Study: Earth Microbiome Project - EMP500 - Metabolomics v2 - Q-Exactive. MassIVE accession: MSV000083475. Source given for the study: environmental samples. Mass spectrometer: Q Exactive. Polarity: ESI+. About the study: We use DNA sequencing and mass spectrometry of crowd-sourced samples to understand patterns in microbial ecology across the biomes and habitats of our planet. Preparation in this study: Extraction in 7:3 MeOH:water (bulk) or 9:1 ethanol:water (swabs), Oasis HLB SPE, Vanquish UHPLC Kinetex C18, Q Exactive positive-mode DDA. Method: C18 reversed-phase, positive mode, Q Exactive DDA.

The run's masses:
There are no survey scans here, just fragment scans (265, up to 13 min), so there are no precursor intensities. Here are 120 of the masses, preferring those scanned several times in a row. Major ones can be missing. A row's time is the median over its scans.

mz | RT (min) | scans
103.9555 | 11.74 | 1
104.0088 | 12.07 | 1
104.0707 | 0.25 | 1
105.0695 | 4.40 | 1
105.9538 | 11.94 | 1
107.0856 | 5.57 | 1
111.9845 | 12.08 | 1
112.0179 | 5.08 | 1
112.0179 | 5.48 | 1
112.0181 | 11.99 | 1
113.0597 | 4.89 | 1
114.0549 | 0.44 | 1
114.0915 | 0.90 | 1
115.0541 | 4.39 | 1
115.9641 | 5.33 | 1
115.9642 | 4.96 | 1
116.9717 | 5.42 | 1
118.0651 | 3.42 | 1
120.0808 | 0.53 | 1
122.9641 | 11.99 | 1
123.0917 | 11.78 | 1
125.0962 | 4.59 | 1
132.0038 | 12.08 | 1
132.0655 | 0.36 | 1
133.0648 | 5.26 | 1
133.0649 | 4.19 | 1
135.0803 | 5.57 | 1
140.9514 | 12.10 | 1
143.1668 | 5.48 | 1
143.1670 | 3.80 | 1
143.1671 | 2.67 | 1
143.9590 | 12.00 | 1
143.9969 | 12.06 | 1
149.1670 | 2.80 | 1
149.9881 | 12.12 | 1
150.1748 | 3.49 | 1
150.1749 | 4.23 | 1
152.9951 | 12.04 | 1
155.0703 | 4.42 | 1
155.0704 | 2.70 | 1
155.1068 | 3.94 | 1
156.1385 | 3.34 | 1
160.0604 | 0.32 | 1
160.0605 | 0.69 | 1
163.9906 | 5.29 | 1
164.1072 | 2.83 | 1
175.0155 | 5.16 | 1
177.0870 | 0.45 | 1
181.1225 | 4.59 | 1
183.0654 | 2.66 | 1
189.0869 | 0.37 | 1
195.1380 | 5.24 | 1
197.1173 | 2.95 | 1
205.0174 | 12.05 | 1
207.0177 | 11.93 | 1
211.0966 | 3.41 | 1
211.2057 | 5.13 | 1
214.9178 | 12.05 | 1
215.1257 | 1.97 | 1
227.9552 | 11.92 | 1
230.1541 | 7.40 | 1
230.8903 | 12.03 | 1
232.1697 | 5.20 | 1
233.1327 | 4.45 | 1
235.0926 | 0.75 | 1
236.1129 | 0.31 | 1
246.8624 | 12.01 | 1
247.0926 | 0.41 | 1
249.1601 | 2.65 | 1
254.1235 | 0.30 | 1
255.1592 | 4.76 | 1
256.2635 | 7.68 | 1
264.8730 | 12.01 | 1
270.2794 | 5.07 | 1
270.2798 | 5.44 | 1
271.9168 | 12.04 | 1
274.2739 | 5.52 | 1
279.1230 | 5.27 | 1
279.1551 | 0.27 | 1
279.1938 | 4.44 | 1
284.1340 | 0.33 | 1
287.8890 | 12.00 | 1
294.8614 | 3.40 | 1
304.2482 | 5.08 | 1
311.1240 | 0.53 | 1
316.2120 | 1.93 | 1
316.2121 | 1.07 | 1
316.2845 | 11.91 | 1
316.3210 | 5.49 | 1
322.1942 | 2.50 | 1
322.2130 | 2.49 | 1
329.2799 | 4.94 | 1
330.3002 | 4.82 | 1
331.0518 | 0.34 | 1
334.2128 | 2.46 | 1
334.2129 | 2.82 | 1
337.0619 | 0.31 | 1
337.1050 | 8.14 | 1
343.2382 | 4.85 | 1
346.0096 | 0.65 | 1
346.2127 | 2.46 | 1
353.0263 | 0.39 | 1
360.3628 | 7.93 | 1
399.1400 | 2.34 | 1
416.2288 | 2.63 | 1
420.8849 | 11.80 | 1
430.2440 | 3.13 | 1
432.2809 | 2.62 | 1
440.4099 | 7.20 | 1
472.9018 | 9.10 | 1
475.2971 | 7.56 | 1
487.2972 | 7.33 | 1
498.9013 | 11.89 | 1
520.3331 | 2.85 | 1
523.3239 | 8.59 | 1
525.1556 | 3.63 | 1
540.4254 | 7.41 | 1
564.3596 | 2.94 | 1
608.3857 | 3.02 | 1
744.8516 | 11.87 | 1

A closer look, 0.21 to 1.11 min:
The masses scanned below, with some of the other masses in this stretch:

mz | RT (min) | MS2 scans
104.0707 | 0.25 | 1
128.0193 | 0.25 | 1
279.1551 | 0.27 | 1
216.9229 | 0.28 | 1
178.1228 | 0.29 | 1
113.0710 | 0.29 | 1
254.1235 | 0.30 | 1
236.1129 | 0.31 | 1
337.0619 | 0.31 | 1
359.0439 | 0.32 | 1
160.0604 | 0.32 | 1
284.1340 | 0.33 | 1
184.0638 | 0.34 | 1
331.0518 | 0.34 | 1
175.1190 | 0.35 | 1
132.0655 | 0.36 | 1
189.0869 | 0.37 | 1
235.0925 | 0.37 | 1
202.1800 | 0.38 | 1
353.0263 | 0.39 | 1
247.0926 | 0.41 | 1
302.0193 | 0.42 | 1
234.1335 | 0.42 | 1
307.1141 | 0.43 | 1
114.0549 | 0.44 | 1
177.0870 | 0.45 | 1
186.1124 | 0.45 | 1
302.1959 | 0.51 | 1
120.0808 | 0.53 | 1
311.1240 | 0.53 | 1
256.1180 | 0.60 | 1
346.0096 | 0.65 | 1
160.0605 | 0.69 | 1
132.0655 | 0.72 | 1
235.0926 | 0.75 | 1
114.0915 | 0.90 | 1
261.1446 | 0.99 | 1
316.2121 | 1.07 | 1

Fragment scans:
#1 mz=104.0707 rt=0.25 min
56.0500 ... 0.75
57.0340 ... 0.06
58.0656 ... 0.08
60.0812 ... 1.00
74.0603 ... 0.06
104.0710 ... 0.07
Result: Ion C4H10NO2+, likely [M+H]+ of C4H9NO2; structure open.
Peak formulas, by exact mass: 104.0710 C4H10NO2+ (precursor); 74.0603 C3H8NO+ loss of CH2O; 60.0812 C3H10N+ loss of CO2; 58.0656 C3H8N+ loss of CH2O2; 57.0340 C3H5O+ loss of CH5NO; 56.0500 C3H6N+ loss of CH4O2

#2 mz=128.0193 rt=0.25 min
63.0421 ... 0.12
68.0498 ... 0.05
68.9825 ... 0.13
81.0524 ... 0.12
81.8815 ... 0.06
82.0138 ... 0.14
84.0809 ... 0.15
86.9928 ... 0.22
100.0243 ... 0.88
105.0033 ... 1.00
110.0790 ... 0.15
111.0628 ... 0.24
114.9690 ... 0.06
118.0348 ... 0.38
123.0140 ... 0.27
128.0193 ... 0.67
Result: Probably not a sample metabolite as such: magnesium adduct ion, MgC3H6NO3+.

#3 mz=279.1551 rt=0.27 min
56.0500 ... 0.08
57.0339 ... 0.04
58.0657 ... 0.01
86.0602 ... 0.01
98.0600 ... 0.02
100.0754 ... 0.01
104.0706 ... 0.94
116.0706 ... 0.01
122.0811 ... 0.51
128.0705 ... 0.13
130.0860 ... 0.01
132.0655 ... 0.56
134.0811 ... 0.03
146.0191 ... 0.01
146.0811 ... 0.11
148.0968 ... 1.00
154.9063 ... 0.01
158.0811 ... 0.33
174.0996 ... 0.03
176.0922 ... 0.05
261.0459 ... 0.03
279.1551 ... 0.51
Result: Ion C11H23N2O6+, likely [M+H]+ of C11H22N2O6; structure open.
Peak formulas, by exact mass: 279.1551 C11H23N2O6+ (precursor); 176.0922 C7H14NO4+; 158.0811 C7H12NO3+; 148.0968 C6H14NO3+; 146.0811 C6H12NO3+; 132.0655 C5H10NO3+; 128.0705 C6H10NO2+; 122.0811 C4H12NO3+; 104.0706 C4H10NO2+; 56.0500 C3H6N+

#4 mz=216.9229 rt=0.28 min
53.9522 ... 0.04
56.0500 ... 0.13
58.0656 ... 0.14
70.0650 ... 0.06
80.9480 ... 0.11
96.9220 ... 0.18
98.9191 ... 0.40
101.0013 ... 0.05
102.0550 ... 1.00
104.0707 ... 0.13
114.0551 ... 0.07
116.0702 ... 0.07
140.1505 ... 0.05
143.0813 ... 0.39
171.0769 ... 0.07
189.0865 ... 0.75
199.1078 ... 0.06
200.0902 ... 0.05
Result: Probably not a sample metabolite as such: salt cluster ion, C2O2ClF3Na3+. This scan alone may not settle the call.

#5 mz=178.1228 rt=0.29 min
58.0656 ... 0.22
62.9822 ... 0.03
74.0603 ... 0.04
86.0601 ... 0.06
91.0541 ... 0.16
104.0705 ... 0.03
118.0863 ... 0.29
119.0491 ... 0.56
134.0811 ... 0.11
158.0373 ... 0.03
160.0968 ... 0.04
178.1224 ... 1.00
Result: [M]+ of C11H16NO, probably trimethyl(phenacyl)azanium, C[N+](C)(C)CC(=O)c1ccccc1.
Peak formulas, by exact mass: 178.1224 C11H16NO+ (precursor); 119.0491 C8H7O+ (piece *CC(=O)c1ccccc1); 91.0541 C7H7+ loss of C4H9NO; 86.0601 C4H8NO+ loss of C7H8; 74.0603 C3H8NO+; 58.0656 C3H8N+ dimethyliminium
Chance of each structure for C11H16NO [M]+: trimethyl(phenacyl)azanium, C[N+](C)(C)CC(=O)c1ccccc1, p=0.72; none of these, p=0.28

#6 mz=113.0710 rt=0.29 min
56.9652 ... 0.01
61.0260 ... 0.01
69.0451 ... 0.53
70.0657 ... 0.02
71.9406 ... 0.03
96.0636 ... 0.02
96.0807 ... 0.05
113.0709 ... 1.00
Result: [M+H]+ of C5H8N2O, probably OCCn1ccnc1.
Peak formulas, by exact mass: 113.0709 C5H9N2O+ (precursor); 69.0451 C3H5N2+ loss of C2H4O
Chance of each structure for C5H8N2O [M+H]+: OCCn1ccnc1, p=0.75; none of these, p=0.25

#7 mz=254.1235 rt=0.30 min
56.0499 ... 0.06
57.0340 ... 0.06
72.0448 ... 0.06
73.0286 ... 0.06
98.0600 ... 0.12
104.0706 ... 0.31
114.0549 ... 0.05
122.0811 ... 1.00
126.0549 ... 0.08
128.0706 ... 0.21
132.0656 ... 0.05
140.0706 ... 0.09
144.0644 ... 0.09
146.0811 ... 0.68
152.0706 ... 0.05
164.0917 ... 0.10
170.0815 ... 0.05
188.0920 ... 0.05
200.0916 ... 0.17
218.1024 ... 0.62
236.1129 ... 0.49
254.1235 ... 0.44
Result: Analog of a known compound (O=CC(NCC(O)C(O)CO)C(O)C(O)C(O)CO); mass difference -30.0106, -CH2O. Ion C9H20NO7+, neutral C9H19NO7. Treat the relationship as a lead only.
Peak formulas, by exact mass: 254.1235 C9H20NO7+ (precursor); 236.1129 C9H18NO6+ loss of H2O; 218.1024 C9H16NO5+ loss of 2 H2O; 200.0916 C9H14NO4+ loss of 3 H2O; 188.0920 C8H14NO4+; 170.0815 C8H12NO3+; 164.0917 C6H14NO4+ loss of C3H6O3; 152.0706 C8H10NO2+; 146.0811 C6H12NO3+; 140.0706 C7H10NO2+; 132.0656 C5H10NO3+; 128.0706 C6H10NO2+; 126.0549 C6H8NO2+; 122.0811 C4H12NO3+; 114.0549 C5H8NO2+; 104.0706 C4H10NO2+; 98.0600 C5H8NO+; 73.0286 C3H5O2+; 57.0340 C3H5O+; 56.0499 C3H6N+

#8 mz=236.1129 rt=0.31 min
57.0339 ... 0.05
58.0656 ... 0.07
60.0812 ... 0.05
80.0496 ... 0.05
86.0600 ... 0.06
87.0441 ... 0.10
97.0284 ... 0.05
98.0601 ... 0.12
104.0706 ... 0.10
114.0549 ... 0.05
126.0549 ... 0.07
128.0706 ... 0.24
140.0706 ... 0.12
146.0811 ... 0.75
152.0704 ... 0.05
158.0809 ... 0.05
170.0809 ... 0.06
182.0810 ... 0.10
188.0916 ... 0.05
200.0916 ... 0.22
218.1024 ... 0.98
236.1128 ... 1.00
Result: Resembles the [M+H]+ spectrum of a known compound (O=CC(NCC(O)CO)C(O)C(O)C(O)CO, m/z 254.1234); the precursor differs by -H2O. That gives C9H18NO6+. The formula is firmer than the structure.
Peak formulas, by exact mass: 236.1128 C9H18NO6+ (precursor); 218.1024 C9H16NO5+ loss of H2O; 200.0916 C9H14NO4+ loss of 2 H2O; 188.0916 C8H14NO4+ loss of CH4O2; 182.0810 C9H12NO3+ loss of 3 H2O; 170.0809 C8H12NO3+; 158.0809 C7H12NO3+ loss of C2H6O3; 152.0704 C8H10NO2+; 146.0811 C6H12NO3+ loss of C3H6O3; 140.0706 C7H10NO2+; 128.0706 C6H10NO2+; 126.0549 C6H8NO2+; 114.0549 C5H8NO2+; 104.0706 C4H10NO2+; 98.0601 C5H8NO+; 97.0284 C5H5O2+; 86.0600 C4H8NO+; 80.0496 C5H6N+

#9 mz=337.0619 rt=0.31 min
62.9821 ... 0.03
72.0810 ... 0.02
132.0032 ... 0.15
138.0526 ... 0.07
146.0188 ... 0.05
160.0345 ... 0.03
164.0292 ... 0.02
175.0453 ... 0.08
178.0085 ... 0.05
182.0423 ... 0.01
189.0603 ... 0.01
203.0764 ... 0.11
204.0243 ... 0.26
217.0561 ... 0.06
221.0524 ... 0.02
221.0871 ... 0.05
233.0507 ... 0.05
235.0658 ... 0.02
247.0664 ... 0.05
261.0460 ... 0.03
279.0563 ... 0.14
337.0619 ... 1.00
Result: Small ions: 72.0810 C4H10N+. Formula candidates: C16H14N2NaO3S+ 0.09. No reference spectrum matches.

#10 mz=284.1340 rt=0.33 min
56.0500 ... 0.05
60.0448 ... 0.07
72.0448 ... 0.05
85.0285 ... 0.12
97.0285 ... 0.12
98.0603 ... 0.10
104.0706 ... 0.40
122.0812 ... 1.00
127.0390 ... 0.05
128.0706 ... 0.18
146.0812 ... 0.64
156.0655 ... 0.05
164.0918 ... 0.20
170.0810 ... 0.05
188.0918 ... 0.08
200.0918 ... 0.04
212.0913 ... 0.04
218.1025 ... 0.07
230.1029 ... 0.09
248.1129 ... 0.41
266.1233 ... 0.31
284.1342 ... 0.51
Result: Likely O=CC(NCC(O)C(O)CO)C(O)C(O)C(O)CO or a close isomer (C10H21NO8, [M+H]+). Likely class: Organooxygen compounds.
Peak formulas, by exact mass: 284.1342 C10H22NO8+ (precursor); 266.1233 C10H20NO7+ loss of H2O; 248.1129 C10H18NO6+ loss of 2 H2O; 230.1029 C10H16NO5+ loss of 3 H2O; 218.1025 C9H16NO5+; 212.0913 C10H14NO4+; 200.0918 C9H14NO4+; 188.0918 C8H14NO4+; 170.0810 C8H12NO3+; 164.0918 C6H14NO4+; 156.0655 C7H10NO3+; 146.0812 C6H12NO3+; 128.0706 C6H10NO2+; 127.0390 C6H7O3+; 122.0812 C4H12NO3+; 104.0706 C4H10NO2+; 98.0603 C5H8NO+; 97.0285 C5H5O2+; 85.0285 C4H5O2+; 72.0448 C3H6NO+; 60.0448 C2H6NO+; 56.0500 C3H6N+
Chance of each structure for C10H21NO8 [M+H]+: O=CC(NCC(O)C(O)CO)C(O)C(O)C(O)CO, p=0.13; O=C(CNC(CO)(CO)CO)C(O)C(O)C(O)CO (in silico), p=0.06; none of these, p=0.81

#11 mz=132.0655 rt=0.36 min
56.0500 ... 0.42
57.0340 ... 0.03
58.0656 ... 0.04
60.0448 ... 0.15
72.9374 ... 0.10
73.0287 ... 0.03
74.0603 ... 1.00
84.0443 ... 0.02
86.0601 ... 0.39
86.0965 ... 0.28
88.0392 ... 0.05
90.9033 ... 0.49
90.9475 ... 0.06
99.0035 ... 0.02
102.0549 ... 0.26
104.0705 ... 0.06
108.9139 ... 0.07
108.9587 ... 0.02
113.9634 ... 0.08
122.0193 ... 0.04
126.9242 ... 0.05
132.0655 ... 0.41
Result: Composition C5H10NO3+; not identified further.
Peak formulas, by exact mass: 132.0655 C5H10NO3+ (precursor); 104.0705 C4H10NO2+ loss of CO; 102.0549 C4H8NO2+ loss of CH2O; 88.0392 C3H6NO2+ loss of C2H4O; 86.0601 C4H8NO+ loss of CH2O2; 74.0603 C3H8NO+ loss of C2H2O2; 60.0448 C2H6NO+ loss of C3H4O2; 58.0656 C3H8N+ loss of C2H2O3; 56.0500 C3H6N+ loss of C2H4O3

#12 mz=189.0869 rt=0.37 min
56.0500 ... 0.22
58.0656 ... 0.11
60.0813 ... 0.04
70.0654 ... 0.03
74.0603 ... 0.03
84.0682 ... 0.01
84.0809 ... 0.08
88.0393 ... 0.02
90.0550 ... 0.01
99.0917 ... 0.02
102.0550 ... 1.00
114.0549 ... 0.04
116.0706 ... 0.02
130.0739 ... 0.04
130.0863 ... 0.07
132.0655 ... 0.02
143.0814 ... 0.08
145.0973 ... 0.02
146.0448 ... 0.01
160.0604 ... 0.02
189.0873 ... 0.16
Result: Composition C7H13N2O4+; not identified further. Likely class: Carboxylic acids and derivatives. Possibly formed in the source.
Peak formulas, by exact mass: 189.0873 C7H13N2O4+ (precursor); 143.0814 C6H11N2O2+ loss of CH2O2; 130.0863 C6H12NO2+ loss of CHNO2; 114.0549 C5H8NO2+ loss of C2H5NO2; 102.0550 C4H8NO2+ loss of C3H5NO2; 84.0809 C5H10N+; 58.0656 C3H8N+; 56.0500 C3H6N+

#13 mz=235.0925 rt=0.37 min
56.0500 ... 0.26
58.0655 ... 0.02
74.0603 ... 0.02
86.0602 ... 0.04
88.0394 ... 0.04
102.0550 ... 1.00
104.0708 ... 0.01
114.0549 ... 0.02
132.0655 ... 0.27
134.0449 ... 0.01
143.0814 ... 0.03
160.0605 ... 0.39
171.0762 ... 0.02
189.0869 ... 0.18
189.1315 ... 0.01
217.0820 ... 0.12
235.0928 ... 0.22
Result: [M+H]+ of C8H14N2O6, probably Ethylenediaminetriacetic acid, O=C(O)CNCCN(CC(=O)O)CC(=O)O.
Peak formulas, by exact mass: 235.0928 C8H15N2O6+ (precursor); 217.0820 C8H13N2O5+ loss of H2O; 189.0869 C7H13N2O4+ loss of CH2O2; 160.0605 C6H10NO4+ (piece *CCN(CC(=O)O)CC(=O)O); 132.0655 C5H10NO3+; 102.0550 C4H8NO2+ (piece *CCNCC(=O)O); 88.0394 C3H6NO2+; 56.0500 C3H6N+
Chance of each structure for C8H14N2O6 [M+H]+: Ethylenediaminetriacetic acid, O=C(O)CNCCN(CC(=O)O)CC(=O)O, p=0.71; none of these, p=0.29

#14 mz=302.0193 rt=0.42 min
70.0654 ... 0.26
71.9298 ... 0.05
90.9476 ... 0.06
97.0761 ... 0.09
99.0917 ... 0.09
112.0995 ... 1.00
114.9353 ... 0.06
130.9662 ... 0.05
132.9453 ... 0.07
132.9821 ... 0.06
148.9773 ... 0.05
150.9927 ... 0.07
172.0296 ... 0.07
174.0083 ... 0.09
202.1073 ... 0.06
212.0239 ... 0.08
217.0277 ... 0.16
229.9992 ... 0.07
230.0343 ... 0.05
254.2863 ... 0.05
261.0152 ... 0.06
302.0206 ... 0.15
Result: Small ions: 99.0917 C5H11N2+, 97.0761 C5H9N2+, 70.0654 C4H8N+. Commonly read as 70.0654 (proline immonium), though other structures fit. No formula scored well. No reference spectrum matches.

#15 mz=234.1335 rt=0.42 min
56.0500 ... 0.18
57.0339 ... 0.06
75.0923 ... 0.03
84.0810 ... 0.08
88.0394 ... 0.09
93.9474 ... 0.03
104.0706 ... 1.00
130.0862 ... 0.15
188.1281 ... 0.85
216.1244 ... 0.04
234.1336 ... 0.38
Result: Ion C10H20NO5+, likely [M+H]+ of C10H19NO5; structure open.
Peak formulas, by exact mass: 234.1336 C10H20NO5+ (precursor); 188.1281 C9H18NO3+ loss of CH2O2; 130.0862 C6H12NO2+; 104.0706 C4H10NO2+; 88.0394 C3H6NO2+; 84.0810 C5H10N+; 57.0339 C3H5O+; 56.0500 C3H6N+
Chance of each structure for C10H19NO5 [M+H]+: CC(C)CC(NC(C(=O)O)C(C)O)C(=O)O, p=0.49; none of these, p=0.51

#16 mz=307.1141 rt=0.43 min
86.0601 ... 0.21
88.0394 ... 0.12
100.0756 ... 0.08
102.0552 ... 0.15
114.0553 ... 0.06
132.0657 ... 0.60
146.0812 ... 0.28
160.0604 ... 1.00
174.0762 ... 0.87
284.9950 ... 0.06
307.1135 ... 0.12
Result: Ion C11H19N2O8+, likely [M+H]+ of C11H18N2O8; structure open.
Peak formulas, by exact mass: 307.1135 C11H19N2O8+ (precursor); 174.0762 C7H12NO4+; 160.0604 C6H10NO4+; 146.0812 C6H12NO3+; 132.0657 C5H10NO3+; 114.0553 C5H8NO2+; 102.0552 C4H8NO2+; 100.0756 C5H10NO+; 88.0394 C3H6NO2+; 86.0601 C4H8NO+
Chance of each structure for C11H18N2O8 [M+H]+: CC(C(=O)O)N(CCN(CC(=O)O)CC(=O)O)CC(=O)O, p=0.14; COC(=O)CN(CCN(CC(=O)O)CC(=O)O)CC(=O)O (in silico), p=0.04; CC(CN(CC(=O)O)CC(=O)O)N(CC(=O)O)CC(=O)O, p=0.03; none of these, p=0.79

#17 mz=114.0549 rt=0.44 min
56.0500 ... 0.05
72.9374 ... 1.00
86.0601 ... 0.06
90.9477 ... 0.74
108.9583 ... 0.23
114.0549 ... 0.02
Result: Best ion formula, uncertain: C5H8NO2+. Some main peaks are unassigned, so the spectrum may be mixed.

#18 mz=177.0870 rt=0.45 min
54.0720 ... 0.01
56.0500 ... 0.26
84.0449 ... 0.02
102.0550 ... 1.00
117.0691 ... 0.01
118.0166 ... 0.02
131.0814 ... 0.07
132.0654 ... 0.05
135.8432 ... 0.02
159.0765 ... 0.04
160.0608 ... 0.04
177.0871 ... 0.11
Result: [M+H]+ of C6H12N2O4, probably Ethylenediaminediacetic acid, O=C(O)CNCCNCC(=O)O.
Peak formulas, by exact mass: 177.0871 C6H13N2O4+ (precursor); 132.0654 C5H10NO3+ loss of CH3NO; 131.0814 C5H11N2O2+ loss of CH2O2; 102.0550 C4H8NO2+ (piece *CCNCC(=O)O); 56.0500 C3H6N+
Chance of each structure for C6H12N2O4 [M+H]+: Ethylenediaminediacetic acid, O=C(O)CNCCNCC(=O)O, p=0.72; 2-[2-aminoethyl(carboxymethyl)amino]acetic acid, NCCN(CC(=O)O)CC(=O)O, p=0.11; none of these, p=0.17

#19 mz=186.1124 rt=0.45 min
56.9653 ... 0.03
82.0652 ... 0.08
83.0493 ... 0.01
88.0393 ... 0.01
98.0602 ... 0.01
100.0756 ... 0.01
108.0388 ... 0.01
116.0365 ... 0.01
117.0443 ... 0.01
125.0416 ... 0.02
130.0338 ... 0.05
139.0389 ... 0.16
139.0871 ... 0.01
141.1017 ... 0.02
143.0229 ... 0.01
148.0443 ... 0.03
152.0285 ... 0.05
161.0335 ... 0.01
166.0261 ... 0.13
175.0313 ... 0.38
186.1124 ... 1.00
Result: Composition C9H16NO3+; not identified further. This scan alone may not settle the call.

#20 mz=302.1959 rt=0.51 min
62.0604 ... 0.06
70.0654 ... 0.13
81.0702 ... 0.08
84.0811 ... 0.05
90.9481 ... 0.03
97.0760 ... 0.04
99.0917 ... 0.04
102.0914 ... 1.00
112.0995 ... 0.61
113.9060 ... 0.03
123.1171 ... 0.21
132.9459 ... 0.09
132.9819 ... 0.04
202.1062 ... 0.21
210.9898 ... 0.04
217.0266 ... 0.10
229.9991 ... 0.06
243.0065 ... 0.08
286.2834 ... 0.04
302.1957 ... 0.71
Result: Ion C15H28NO5+, likely [M+H]+ of C15H27NO5; structure open. This scan alone may not settle the call.
Peak formulas, by exact mass: 302.1957 C15H28NO5+ (precursor); 123.1171 C9H15+; 102.0914 C5H12NO+; 84.0811 C5H10N+; 81.0702 C6H9+; 70.0654 C4H8N+; 62.0604 C2H8NO+
Chance of each structure for C15H27NO5 [M+H]+: CC1(C)CC(OC(=O)CCC(=O)O)CC(C)(C)N1CCO, p=0.39; CCON1C(C)(C)CC(OC(=O)CCC(=O)O)CC1(C)C, p=0.08; CC(O)N1C(C)(C)CC(OC(=O)CCC(=O)O)CC1(C)C, p=0.04; none of these, p=0.49

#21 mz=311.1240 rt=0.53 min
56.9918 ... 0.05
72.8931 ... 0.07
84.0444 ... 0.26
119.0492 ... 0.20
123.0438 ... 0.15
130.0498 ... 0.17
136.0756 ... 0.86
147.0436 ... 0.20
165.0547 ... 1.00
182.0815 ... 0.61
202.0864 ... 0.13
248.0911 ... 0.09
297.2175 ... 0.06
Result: Neutral formula C14H18N2O6 ([M+H]+); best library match Glutamyltyrosine, SMILES NC(CCC(O)=NC(Cc1ccc(O)cc1)C(=O)O)C(=O)O.
Peak formulas, by exact mass: 248.0911 C13H14NO4+ loss of CH5NO2; 202.0864 C12H12NO2+; 182.0815 C9H12NO3+; 165.0547 C9H9O3+ (piece *C(Cc1ccc(O)cc1)C(=O)O); 147.0436 C9H7O2+; 136.0756 C8H10NO+ tyrosine immonium; 130.0498 C5H8NO3+; 123.0438 C7H7O2+; 119.0492 C8H7O+; 84.0444 C4H6NO+

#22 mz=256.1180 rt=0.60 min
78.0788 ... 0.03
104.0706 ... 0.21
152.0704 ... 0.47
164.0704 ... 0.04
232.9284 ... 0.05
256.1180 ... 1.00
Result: Best ion formula, uncertain: C12H18NO5+.
Peak formulas, by exact mass: 256.1180 C12H18NO5+ (precursor); 164.0704 C9H10NO2+ loss of C3H8O3; 152.0704 C8H10NO2+; 104.0706 C4H10NO2+

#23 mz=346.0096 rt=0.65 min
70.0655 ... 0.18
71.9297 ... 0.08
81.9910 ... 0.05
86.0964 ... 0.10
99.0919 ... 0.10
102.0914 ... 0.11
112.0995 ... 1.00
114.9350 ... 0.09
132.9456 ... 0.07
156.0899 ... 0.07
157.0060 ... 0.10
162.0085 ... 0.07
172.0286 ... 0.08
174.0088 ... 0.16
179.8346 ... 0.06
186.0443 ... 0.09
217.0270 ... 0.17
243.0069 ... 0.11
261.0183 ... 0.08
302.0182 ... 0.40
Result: Small ions: 102.0914 C5H12NO+, 99.0919 C5H11N2+, 86.0964 C5H12N+, 70.0655 C4H8N+. Commonly read as 70.0655 (proline immonium), though other structures fit. No formula scored well. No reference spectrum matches.

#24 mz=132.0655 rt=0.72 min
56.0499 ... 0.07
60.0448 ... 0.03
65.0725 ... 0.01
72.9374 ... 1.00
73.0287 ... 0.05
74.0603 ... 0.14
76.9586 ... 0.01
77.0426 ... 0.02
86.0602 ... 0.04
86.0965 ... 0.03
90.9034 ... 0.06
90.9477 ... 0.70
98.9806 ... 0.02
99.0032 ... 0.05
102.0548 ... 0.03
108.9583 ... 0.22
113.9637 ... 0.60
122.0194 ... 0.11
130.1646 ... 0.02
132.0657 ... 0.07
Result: Composition C5H10NO3+; not identified further. Possibly formed in the source. Some main peaks are unassigned, so the spectrum may be mixed.

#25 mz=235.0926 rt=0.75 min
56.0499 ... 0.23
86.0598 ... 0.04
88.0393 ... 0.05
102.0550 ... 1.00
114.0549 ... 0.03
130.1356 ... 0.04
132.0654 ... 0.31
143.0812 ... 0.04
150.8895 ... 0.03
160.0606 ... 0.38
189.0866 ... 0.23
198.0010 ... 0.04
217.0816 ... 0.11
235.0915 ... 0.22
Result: [M+H]+ of C8H14N2O6, probably Ethylenediaminetriacetic acid, O=C(O)CNCCN(CC(=O)O)CC(=O)O.
Peak formulas, by exact mass: 235.0915 C8H15N2O6+ (precursor); 217.0816 C8H13N2O5+ loss of H2O; 189.0866 C7H13N2O4+ loss of CH2O2; 160.0606 C6H10NO4+ (piece *CCN(CC(=O)O)CC(=O)O); 143.0812 C6H11N2O2+ loss of C2H4O4; 132.0654 C5H10NO3+; 102.0550 C4H8NO2+ (piece *CCNCC(=O)O); 88.0393 C3H6NO2+; 86.0598 C4H8NO+; 56.0499 C3H6N+
Chance of each structure for C8H14N2O6 [M+H]+: Ethylenediaminetriacetic acid, O=C(O)CNCCN(CC(=O)O)CC(=O)O, p=0.71; none of these, p=0.29

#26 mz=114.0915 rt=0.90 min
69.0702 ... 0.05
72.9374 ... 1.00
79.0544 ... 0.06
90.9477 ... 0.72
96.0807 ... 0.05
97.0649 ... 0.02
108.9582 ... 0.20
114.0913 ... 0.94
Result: Best ion formula, uncertain: C6H12NO+. Some main peaks are unassigned, so the spectrum may be mixed.

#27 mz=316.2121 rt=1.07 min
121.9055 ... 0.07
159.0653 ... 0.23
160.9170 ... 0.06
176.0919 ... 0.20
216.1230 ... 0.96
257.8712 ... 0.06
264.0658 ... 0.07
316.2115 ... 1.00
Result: [M+H]+ of C16H29NO5; best candidate, uncertain: COC(=O)CCC(=O)OCCN1C(C)(C)CC(O)CC1(C)C.
Peak formulas, by exact mass: 316.2115 C16H30NO5+ (precursor); 216.1230 C10H18NO4+; 176.0919 C7H14NO4+; 159.0653 C7H11O4+
Chance of each structure for C16H29NO5 [M+H]+: COC(=O)CCC(=O)OCCN1C(C)(C)CC(O)CC1(C)C, p=0.62; C=C(CC(=O)OC)OOCCN1C(C)(C)CC(O)CC1(C)C, p=0.06; COC(=O)CCC(=O)OCCN1C(C)(C)CCC(O)C1(C)C, p=0.03; none of these, p=0.29

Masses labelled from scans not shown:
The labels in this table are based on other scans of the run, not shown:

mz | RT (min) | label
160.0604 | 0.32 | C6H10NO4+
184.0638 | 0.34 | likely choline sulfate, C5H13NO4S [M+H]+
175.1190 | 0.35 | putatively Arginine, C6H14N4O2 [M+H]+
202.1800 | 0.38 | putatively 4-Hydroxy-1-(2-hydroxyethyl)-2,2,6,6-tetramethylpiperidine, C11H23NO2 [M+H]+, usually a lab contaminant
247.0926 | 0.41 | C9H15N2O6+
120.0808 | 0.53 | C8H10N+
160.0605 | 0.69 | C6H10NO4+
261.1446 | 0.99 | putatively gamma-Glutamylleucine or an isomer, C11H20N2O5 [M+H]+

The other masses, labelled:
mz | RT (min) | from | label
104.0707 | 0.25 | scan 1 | probably C4H9NO2 [M+H]+
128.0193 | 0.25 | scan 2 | probably a magnesium adduct ion
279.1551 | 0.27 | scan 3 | probably C11H22N2O6 [M+H]+
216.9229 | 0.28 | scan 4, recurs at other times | probably a salt cluster ion (perhaps background, or a peak's tail)
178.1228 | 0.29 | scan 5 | likely trimethyl(phenacyl)azanium, C11H16NO [M]+
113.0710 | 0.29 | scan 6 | likely OCCn1ccnc1, C5H8N2O [M+H]+
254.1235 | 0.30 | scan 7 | C9H20NO7+
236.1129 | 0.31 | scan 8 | C9H18NO6+
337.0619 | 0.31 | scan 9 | unassigned
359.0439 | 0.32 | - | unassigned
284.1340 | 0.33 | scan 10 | likely O=CC(NCC(O)C(O)CO)C(O)C(O)C(O)CO or an isomer, C10H21NO8 [M+H]+
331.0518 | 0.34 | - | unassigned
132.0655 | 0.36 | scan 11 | C5H10NO3+
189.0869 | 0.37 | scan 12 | C7H13N2O4+
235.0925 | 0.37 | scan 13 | likely Ethylenediaminetriacetic acid, C8H14N2O6 [M+H]+
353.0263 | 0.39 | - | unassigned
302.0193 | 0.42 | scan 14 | unassigned
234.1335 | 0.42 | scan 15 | probably C10H19NO5 [M+H]+
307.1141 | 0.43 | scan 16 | probably C11H18N2O8 [M+H]+
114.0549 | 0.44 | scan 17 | tentatively C5H8NO2+ (the spectrum may be mixed)
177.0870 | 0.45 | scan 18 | likely Ethylenediaminediacetic acid, C6H12N2O4 [M+H]+
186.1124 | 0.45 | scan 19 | probably C9H16NO3+
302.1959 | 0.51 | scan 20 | probably C15H27NO5 [M+H]+
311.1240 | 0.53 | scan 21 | putatively Glutamyltyrosine, C14H18N2O6 [M+H]+
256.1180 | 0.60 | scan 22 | tentatively C12H18NO5+
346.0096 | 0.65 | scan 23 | unassigned
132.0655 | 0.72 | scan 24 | probably C5H10NO3+ (the spectrum may be mixed)
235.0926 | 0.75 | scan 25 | likely Ethylenediaminetriacetic acid, C8H14N2O6 [M+H]+
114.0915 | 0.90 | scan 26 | tentatively C6H12NO+ (the spectrum may be mixed)
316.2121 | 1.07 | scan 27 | tentatively COC(=O)CCC(=O)OCCN1C(C)(C)CC(O)CC1(C)C, C16H29NO5 [M+H]+, usually a lab contaminant